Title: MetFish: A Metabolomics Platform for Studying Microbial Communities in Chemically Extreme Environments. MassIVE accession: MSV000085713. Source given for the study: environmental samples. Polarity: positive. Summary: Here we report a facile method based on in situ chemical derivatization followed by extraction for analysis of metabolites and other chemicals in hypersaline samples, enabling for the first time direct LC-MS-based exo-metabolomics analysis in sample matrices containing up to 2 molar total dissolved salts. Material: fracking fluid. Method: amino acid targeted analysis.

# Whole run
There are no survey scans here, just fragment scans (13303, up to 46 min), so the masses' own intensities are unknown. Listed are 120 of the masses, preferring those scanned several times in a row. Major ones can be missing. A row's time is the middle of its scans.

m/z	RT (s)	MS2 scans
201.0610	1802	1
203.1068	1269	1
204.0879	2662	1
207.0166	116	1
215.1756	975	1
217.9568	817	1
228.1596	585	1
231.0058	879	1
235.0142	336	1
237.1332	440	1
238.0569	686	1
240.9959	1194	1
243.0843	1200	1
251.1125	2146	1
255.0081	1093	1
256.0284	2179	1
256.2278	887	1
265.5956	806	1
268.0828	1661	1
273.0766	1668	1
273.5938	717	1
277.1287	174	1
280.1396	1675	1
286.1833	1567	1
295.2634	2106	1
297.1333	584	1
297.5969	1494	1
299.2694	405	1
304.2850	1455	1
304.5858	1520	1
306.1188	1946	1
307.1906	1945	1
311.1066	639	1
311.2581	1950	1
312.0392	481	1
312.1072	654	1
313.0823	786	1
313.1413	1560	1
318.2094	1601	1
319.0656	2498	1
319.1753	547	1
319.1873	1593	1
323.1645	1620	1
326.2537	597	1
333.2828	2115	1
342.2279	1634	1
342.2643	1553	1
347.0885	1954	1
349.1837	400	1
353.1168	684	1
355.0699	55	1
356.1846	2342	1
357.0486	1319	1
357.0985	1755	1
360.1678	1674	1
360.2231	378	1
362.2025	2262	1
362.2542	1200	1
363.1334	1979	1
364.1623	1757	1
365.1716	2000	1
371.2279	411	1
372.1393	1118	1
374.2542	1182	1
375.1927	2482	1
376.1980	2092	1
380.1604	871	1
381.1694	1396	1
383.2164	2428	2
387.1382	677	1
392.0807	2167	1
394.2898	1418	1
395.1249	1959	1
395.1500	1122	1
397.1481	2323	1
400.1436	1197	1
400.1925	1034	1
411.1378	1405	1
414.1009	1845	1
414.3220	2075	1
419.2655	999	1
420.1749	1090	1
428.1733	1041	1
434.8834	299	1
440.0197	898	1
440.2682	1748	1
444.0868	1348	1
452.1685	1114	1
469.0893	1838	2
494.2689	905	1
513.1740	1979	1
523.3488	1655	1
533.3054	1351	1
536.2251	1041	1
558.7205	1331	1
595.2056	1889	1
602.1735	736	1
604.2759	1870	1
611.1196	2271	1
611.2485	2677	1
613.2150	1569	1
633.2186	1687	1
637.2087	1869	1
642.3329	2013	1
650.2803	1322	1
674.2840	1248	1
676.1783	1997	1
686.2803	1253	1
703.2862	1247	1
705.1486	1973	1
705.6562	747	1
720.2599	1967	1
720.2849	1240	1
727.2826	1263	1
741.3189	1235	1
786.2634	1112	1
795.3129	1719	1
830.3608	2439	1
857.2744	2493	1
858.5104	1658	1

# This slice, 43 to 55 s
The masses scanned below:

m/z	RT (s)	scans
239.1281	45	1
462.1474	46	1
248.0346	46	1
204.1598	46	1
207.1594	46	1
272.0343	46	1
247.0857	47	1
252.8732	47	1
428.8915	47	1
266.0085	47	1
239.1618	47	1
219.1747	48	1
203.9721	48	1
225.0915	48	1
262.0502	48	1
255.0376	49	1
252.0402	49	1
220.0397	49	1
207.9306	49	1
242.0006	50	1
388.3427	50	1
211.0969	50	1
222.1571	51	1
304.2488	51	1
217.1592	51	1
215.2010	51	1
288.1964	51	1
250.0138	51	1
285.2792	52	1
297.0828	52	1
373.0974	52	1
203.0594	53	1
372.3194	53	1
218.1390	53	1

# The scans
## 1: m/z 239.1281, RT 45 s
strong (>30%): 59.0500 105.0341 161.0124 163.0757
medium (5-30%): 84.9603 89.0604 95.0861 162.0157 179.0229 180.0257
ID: The ion is C13H19O4+. Confidence 0.97. Likely class: Benzene and substituted derivatives.
Peaks: 59.0500 C3H7O+; 89.0604 C4H9O2+; 95.0861 C7H11+; 105.0341 C7H5O+; 163.0757 C10H11O2+ (loss of C3H8O2)

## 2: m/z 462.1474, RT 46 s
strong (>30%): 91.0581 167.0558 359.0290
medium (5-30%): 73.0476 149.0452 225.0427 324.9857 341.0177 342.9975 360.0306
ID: Likely siloxane background ion. Confidence 0.95.

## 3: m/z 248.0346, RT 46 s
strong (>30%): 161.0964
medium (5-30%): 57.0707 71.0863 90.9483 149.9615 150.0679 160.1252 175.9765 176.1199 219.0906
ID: Small ions: 57.0707 C4H9+. No formula scored well. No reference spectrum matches.

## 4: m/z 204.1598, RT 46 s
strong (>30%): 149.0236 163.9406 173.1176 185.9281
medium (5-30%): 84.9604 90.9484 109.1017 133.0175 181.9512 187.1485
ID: Ion C10H22NO3+, likely [M+NH4]+ of C10H18O3; structure open.

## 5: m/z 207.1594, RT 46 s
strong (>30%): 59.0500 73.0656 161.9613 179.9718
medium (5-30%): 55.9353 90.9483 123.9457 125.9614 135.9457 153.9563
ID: Ion C10H23O4+, likely [M+H]+ of C10H22O4; structure open. Some main peaks are unassigned, so the spectrum may be mixed.

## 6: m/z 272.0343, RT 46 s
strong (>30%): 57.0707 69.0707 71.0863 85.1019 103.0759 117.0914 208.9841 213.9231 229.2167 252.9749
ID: Small ions: 71.0863 C5H11+, 69.0707 C5H9+, 57.0707 C4H9+. No formula scored well. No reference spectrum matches.

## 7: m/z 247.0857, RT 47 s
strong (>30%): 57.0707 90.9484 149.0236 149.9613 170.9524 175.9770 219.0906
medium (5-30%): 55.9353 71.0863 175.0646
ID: Likely iron adduct ion: FeC7H19N4O2+. Confidence 0.78.

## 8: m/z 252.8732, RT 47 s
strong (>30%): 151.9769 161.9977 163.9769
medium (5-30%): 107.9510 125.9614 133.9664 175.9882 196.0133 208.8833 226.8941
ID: Likely inorganic or metal-containing ion. Confidence 0.80.

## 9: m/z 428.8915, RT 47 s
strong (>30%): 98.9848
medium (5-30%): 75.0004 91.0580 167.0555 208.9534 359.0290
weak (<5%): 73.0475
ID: Tentatively Tris(1,3-dichloro-2-propyl) phosphate, O=P(OC(CCl)CCl)(OC(CCl)CCl)OC(CCl)CCl (C9H15Cl6O4P, [M+H]+).

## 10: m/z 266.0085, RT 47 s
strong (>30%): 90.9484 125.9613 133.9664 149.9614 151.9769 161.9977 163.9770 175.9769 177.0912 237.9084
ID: Likely inorganic or metal-containing ion. Confidence 0.80.

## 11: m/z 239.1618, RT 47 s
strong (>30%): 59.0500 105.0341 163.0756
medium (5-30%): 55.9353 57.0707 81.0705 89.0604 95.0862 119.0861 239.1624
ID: Ion formula probably C12H24NaO3+. This spectrum alone may not be enough to confirm it.

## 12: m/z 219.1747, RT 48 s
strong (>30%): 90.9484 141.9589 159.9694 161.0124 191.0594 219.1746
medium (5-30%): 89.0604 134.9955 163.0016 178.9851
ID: Ion formula probably C15H23O+. This spectrum alone may not be enough to confirm it. Some main peaks are unassigned, so the spectrum may be mixed.

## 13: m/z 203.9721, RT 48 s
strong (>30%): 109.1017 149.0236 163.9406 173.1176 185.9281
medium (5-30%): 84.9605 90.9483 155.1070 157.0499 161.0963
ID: Likely iron adduct ion: FeC5H8O5+. Confidence 0.92.

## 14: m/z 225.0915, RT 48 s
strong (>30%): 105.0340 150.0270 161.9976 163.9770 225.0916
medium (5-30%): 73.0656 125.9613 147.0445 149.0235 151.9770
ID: Ion C15H13O2+, likely [M+H]+ of C15H12O2; structure open. Some main peaks are unassigned, so the spectrum may be mixed.

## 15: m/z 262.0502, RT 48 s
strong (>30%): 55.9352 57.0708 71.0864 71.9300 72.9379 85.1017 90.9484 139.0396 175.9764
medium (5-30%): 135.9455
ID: Likely inorganic or metal-containing ion. Confidence 0.80.

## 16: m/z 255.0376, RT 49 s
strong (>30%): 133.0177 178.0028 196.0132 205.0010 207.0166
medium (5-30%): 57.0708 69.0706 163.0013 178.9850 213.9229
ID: Likely metal adduct ion. Confidence 0.55.

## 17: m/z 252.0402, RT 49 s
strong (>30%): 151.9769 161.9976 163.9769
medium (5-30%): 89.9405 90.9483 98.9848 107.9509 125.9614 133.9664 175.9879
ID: Likely inorganic or metal-containing ion. Confidence 0.80.

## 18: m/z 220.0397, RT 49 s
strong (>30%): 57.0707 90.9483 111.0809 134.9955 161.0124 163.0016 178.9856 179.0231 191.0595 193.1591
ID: Small ions: 57.0707 C4H9+. No formula scored well. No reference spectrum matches.

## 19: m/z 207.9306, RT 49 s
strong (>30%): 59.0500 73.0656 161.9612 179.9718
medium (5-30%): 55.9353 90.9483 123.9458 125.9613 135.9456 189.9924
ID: Likely inorganic or metal-containing ion. Confidence 0.80.

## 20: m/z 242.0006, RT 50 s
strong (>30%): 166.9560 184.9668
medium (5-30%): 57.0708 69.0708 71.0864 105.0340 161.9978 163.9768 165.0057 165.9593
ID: No formula scored well. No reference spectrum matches.

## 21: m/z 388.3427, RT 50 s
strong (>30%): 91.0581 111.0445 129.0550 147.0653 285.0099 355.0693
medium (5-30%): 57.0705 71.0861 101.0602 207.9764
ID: Ion C22H46NO4+, likely [M+NH4]+ of C22H42O4; structure open. Confidence 1.00.
Ranked candidates for C22H42O4 [M+NH4]+: Di(2-ethylhexyl) adipate, CCCCC(CC)COC(=O)CCCCC(=O)OCC(CC)CCCC: 18%; 6-hexadecan-7-yloxy-6-oxohexanoic acid, CCCCCCCCCC(CCCCCC)OC(=O)CCCCC(=O)O: 8%; dioctan-2-yl hexanedioate, CCCCCCC(C)OC(=O)CCCCC(=O)OC(C)CCCCCC: 7%; Dioctyl adipate, CCCCCCCCOC(=O)CCCCC(=O)OCCCCCCCC: 4%; none of these: 63%
Peaks: 57.0705 C4H9+; 71.0861 C5H11+; 101.0602 C5H9O2+; 111.0445 C6H7O2+; 129.0550 C6H9O3+; 147.0653 C6H11O4+

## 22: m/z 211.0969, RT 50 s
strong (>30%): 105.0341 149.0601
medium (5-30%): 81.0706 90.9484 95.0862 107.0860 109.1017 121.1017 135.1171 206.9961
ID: Tentatively 2-(2-Hydroxyethoxy)ethyl benzoate, O=C(OCCOCCO)c1ccccc1 (C11H14O4, [M+H]+). Confidence 0.64. Likely class: Benzene and substituted derivatives.
Ranked candidates for C11H14O4 [M+H]+: 2-(2-Hydroxyethoxy)ethyl benzoate, O=C(OCCOCCO)c1ccccc1: 64%; none of these: 36%
Peaks: 81.0706 C6H9+; 95.0862 C7H11+; 105.0341 C7H5O+; 107.0860 C8H11+; 109.1017 C8H13+; 121.1017 C9H13+ (loss of C2H2O4); 149.0601 C9H9O2+ (loss of C2H6O2)

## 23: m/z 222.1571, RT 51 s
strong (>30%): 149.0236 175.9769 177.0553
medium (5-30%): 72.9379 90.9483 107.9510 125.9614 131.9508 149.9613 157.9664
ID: Ion formula probably C14H21O2+. The selected precursor is its M+1 isotope peak.

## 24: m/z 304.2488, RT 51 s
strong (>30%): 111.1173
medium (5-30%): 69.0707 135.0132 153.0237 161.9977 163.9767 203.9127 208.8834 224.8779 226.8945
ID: Ion formula probably C16H34NO4+. Confidence 0.85.
Peaks: 69.0707 C5H9+; 111.1173 C8H15+

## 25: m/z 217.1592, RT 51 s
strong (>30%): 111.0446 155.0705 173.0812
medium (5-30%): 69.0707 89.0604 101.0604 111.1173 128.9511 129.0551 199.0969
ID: Ion formula probably C15H21O+. Some main peaks are unassigned, so the spectrum may be mixed.

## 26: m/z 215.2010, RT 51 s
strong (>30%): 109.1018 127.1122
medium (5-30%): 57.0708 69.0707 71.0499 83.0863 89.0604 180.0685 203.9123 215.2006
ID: Ion C13H27O2+, likely [M+H]+ of C13H26O2; structure open. Confidence 0.99.
Peaks: 57.0708 C4H9+; 69.0707 C5H9+; 71.0499 C4H7O+; 83.0863 C6H11+; 109.1018 C8H13+; 127.1122 C8H15O+ (loss of C5H12O); 215.2006 C13H27O2+ (precursor)

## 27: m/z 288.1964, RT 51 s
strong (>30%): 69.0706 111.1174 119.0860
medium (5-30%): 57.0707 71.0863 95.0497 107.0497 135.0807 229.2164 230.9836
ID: Ion C18H26NO2+, likely [M+NH4]+ of C18H22O2; structure open. Confidence 0.98.
Peaks: 57.0707 C4H9+; 69.0706 C5H9+; 71.0863 C5H11+; 95.0497 C6H7O+; 107.0497 C7H7O+; 111.1174 C8H15+; 119.0860 C9H11+; 135.0807 C9H11O+

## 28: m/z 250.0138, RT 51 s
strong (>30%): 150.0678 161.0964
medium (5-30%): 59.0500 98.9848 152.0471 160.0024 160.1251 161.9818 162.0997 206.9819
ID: Small ions: 59.0500 C3H7O+. No formula scored well. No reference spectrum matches.

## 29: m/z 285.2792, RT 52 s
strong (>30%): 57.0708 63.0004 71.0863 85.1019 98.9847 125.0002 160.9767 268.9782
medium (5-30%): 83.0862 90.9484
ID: Ion C18H37O2+, likely [M+H]+ of C18H36O2; structure open.

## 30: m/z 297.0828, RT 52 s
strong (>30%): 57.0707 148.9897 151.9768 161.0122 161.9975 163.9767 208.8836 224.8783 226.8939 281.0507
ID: Small ions: 57.0707 C4H9+. No formula scored well. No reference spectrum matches.

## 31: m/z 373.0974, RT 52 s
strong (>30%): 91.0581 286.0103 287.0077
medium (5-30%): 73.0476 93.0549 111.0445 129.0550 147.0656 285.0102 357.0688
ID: Small ions: 129.0550 C6H9O3+, 111.0445 C6H7O2+, 93.0549 C3H9O3+. No formula scored well. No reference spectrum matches.

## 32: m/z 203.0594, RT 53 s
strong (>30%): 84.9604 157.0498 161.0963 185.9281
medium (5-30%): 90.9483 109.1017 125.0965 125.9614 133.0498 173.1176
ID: No formula scored well. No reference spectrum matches.

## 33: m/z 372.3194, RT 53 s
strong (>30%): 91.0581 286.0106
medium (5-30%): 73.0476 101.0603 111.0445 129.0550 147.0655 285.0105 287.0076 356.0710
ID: Small ions: 111.0445 C6H7O2+, 101.0603 C5H9O2+. No formula scored well. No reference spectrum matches.

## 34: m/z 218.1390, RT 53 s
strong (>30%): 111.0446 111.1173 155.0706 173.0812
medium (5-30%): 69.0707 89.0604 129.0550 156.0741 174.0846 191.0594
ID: Ion C10H20NO4+, likely [M+NH4]+ of C10H16O4; structure open. Confidence 0.99.
Peaks: 69.0707 C5H9+; 89.0604 C4H9O2+; 111.0446 C6H7O2+; 111.1173 C8H15+; 129.0550 C6H9O3+ (loss of C4H11NO); 155.0706 C8H11O3+; 173.0812 C8H13O4+ (loss of C2H7N)

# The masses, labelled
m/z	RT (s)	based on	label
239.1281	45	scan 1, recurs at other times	C13H19O4+ (perhaps background, or a peak's tail)
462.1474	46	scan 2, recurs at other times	probably a siloxane background ion (perhaps background, or a peak's tail)
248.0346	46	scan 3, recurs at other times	unassigned (perhaps background, or a peak's tail)
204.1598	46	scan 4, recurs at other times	probably C10H18O3 [M+NH4]+ (perhaps background, or a peak's tail)
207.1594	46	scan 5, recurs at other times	probably C10H22O4 [M+H]+ (the spectrum may be mixed) (perhaps background, or a peak's tail)
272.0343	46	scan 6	unassigned
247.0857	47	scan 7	probably an iron adduct ion
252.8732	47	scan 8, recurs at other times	probably an inorganic or metal-containing ion (perhaps background, or a peak's tail)
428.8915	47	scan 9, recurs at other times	tentatively Tris(1,3-dichloro-2-propyl) phosphate, C9H15Cl6O4P [M+H]+, usually a lab contaminant (perhaps background, or a peak's tail)
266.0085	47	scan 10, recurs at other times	probably an inorganic or metal-containing ion (perhaps background, or a peak's tail)
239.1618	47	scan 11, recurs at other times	tentatively C12H24NaO3+ (perhaps background, or a peak's tail)
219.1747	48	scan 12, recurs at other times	tentatively C15H23O+ (the spectrum may be mixed) (perhaps background, or a peak's tail)
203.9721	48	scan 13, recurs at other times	probably an iron adduct ion (perhaps background, or a peak's tail)
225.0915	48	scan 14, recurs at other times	probably C15H12O2 [M+H]+ (the spectrum may be mixed) (perhaps background, or a peak's tail)
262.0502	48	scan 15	probably an inorganic or metal-containing ion
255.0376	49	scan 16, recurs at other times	probably a metal adduct ion (perhaps background, or a peak's tail)
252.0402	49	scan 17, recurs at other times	probably an inorganic or metal-containing ion (perhaps background, or a peak's tail)
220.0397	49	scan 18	unassigned
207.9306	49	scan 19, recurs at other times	probably an inorganic or metal-containing ion (perhaps background, or a peak's tail)
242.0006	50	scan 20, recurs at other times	unassigned (perhaps background, or a peak's tail)
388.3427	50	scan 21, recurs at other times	probably C22H42O4 [M+NH4]+ (perhaps background, or a peak's tail)
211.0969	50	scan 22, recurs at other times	tentatively 2-(2-Hydroxyethoxy)ethyl benzoate, C11H14O4 [M+H]+, usually a lab contaminant (perhaps background, or a peak's tail)
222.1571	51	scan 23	perhaps an isotope peak of C14H21O2+
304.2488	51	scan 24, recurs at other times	tentatively C16H34NO4+ (perhaps background, or a peak's tail)
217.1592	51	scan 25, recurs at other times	tentatively C15H21O+ (the spectrum may be mixed) (perhaps background, or a peak's tail)
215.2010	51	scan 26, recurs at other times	probably C13H26O2 [M+H]+ (perhaps background, or a peak's tail)
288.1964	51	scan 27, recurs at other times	probably C18H22O2 [M+NH4]+ (perhaps background, or a peak's tail)
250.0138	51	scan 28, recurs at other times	unassigned (perhaps background, or a peak's tail)
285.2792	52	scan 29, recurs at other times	probably C18H36O2 [M+H]+ (perhaps background, or a peak's tail)
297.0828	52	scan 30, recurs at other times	unassigned (perhaps background, or a peak's tail)
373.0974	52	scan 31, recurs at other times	unassigned (perhaps background, or a peak's tail)
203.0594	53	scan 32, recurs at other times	unassigned (perhaps background, or a peak's tail)
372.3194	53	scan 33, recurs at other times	unassigned (perhaps background, or a peak's tail)
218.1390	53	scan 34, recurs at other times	probably C10H16O4 [M+NH4]+ (perhaps background, or a peak's tail)